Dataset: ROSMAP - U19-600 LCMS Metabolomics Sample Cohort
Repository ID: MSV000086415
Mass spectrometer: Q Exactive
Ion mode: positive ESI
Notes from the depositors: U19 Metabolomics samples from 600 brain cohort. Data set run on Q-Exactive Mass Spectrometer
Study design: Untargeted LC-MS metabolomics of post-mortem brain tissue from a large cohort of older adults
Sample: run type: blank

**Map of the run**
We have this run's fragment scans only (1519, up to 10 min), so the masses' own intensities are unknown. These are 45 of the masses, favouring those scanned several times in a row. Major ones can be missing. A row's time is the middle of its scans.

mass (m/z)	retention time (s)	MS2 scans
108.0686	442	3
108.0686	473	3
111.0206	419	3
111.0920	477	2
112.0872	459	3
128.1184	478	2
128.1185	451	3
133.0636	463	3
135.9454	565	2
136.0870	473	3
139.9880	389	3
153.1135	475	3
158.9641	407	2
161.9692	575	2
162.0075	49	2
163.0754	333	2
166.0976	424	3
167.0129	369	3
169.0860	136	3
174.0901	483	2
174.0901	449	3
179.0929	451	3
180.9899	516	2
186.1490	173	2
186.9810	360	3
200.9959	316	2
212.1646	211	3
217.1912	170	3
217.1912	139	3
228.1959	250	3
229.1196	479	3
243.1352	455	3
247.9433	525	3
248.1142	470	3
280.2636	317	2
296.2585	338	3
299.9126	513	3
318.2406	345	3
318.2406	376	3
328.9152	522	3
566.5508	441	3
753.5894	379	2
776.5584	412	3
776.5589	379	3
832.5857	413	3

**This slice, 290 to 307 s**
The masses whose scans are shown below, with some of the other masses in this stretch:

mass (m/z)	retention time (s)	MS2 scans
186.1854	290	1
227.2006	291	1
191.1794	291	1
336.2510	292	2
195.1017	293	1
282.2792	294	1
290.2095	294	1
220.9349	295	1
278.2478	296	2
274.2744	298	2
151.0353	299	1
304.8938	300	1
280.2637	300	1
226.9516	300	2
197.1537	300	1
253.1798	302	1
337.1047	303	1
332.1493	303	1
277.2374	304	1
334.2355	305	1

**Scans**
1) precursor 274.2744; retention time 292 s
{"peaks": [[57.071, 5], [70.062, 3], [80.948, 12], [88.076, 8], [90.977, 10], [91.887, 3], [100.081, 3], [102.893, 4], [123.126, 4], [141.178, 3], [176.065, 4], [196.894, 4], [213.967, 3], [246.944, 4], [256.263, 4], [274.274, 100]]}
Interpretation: The ion is C16H36NO2+.

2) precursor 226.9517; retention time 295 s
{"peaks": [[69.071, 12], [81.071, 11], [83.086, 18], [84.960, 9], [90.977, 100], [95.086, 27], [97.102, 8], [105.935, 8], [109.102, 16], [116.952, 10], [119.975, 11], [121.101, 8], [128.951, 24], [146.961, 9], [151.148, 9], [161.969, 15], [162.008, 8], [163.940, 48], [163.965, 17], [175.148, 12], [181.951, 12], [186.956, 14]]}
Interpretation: Reads as salt cluster ion. A better scan would help confirm this. Estimated probability 0.93.

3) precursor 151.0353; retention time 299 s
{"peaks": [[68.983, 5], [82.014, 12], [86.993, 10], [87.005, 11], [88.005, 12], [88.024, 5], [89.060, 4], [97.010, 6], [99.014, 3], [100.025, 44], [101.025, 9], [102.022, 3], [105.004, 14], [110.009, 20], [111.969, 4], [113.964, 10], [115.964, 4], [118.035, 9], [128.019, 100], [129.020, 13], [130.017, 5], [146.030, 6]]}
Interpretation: Reads as magnesium adduct ion (MgC5H7N2O2+). Estimated probability 0.79.

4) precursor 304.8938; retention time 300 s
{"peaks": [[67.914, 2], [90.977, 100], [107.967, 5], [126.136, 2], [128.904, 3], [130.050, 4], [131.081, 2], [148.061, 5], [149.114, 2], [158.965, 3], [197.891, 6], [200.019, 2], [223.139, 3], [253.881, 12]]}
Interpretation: Reads as inorganic or metal-containing ion. A better scan would help confirm this. Estimated probability 0.78.

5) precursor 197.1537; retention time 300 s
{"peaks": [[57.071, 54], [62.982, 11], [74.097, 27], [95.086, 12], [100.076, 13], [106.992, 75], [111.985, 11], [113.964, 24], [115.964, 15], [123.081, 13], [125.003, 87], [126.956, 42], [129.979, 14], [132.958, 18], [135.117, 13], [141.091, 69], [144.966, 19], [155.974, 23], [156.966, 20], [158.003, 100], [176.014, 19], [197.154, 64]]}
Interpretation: Ion formula probably C12H21O2+. Some main peaks are unassigned, so the spectrum may be mixed.

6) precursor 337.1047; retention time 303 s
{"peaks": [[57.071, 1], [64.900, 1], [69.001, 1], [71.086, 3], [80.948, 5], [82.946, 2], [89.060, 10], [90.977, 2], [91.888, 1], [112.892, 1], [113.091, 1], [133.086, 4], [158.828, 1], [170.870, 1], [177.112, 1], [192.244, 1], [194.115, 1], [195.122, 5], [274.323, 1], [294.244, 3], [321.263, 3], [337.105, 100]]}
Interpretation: Ion formula probably C18H18NaO5+. A better scan would help confirm this.

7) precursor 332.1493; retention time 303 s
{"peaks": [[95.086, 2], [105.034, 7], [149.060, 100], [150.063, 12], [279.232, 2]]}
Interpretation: Best structure, with high confidence: Diethylene glycol dibenzoate, O=C(OCCOCCOC(=O)c1ccccc1)c1ccccc1 (C18H18O5, [M+NH4]+). Estimated probability 0.97.
Annotated peaks: m/z 105.034 C7H5O+ benzoyl; m/z 149.060 C9H9O2+
Ranked candidates for C18H18O5 [M+NH4]+: Diethylene glycol dibenzoate, O=C(OCCOCCOC(=O)c1ccccc1)c1ccccc1 (0.97); something else (0.03)

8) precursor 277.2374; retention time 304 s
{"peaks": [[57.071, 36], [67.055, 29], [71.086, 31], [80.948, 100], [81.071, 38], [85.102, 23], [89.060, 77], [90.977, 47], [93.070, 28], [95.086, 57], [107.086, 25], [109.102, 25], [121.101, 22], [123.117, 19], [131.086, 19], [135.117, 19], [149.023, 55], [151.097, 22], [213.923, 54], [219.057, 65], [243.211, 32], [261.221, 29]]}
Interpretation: C15H33O4+; most likely C15H32O4 as [M+H]+. No structure assigned. Estimated probability 0.95.
Annotated peaks: m/z 57.071 C4H9+; m/z 67.055 C5H7+; m/z 71.086 C5H11+; m/z 81.071 C6H9+; m/z 85.102 C6H13+; m/z 93.070 C7H9+; m/z 95.086 C7H11+; m/z 107.086 C8H11+; m/z 109.102 C8H13+; m/z 121.101 C9H13+; m/z 123.117 C9H15+; m/z 135.117 C10H15+; m/z 151.097 C6H15O4+
Ranked candidates for C15H32O4 [M+H]+: 2-[2-(2-nonoxyethoxy)ethoxy]ethanol, CCCCCCCCCOCCOCCOCCO (0.27); something else (0.73)

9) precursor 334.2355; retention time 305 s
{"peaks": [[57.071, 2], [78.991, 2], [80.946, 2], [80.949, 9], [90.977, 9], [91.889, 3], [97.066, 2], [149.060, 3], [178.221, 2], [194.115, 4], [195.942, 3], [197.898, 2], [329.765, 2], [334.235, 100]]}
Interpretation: Ion formula probably C18H33NNaO3+. Another ion of the same compound would help confirm this.

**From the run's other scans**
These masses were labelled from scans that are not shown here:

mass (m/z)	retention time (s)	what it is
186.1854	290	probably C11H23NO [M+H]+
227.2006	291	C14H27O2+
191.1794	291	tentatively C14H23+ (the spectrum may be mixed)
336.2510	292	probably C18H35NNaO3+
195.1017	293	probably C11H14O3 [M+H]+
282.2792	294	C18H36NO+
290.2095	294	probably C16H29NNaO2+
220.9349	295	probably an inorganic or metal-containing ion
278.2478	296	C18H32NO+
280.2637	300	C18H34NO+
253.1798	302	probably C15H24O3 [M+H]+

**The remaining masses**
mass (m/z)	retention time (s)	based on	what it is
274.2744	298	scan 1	probably C16H36NO2+
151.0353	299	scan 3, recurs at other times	probably a magnesium adduct ion (perhaps background, or a peak's tail)
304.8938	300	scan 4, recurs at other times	probably an inorganic or metal-containing ion (perhaps background, or a peak's tail)
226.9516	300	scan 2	probably a salt cluster ion
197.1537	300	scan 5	tentatively C12H21O2+ (the spectrum may be mixed)
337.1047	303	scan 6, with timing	probably [M+Na]+ of the molecule that gives 332.1493 (Diethylene glycol dibenzoate), usually a lab contaminant
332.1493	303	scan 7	Diethylene glycol dibenzoate, C18H18O5 [M+NH4]+, usually a lab contaminant
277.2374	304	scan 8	probably C15H32O4 [M+H]+
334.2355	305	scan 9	tentatively C18H33NNaO3+

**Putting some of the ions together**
- At 303 s, 2 masses probably come from one molecule, Diethylene glycol dibenzoate (C18H18O5), usually a lab contaminant: 332.1493 [M+NH4]+ and 337.1047 [M+Na]+.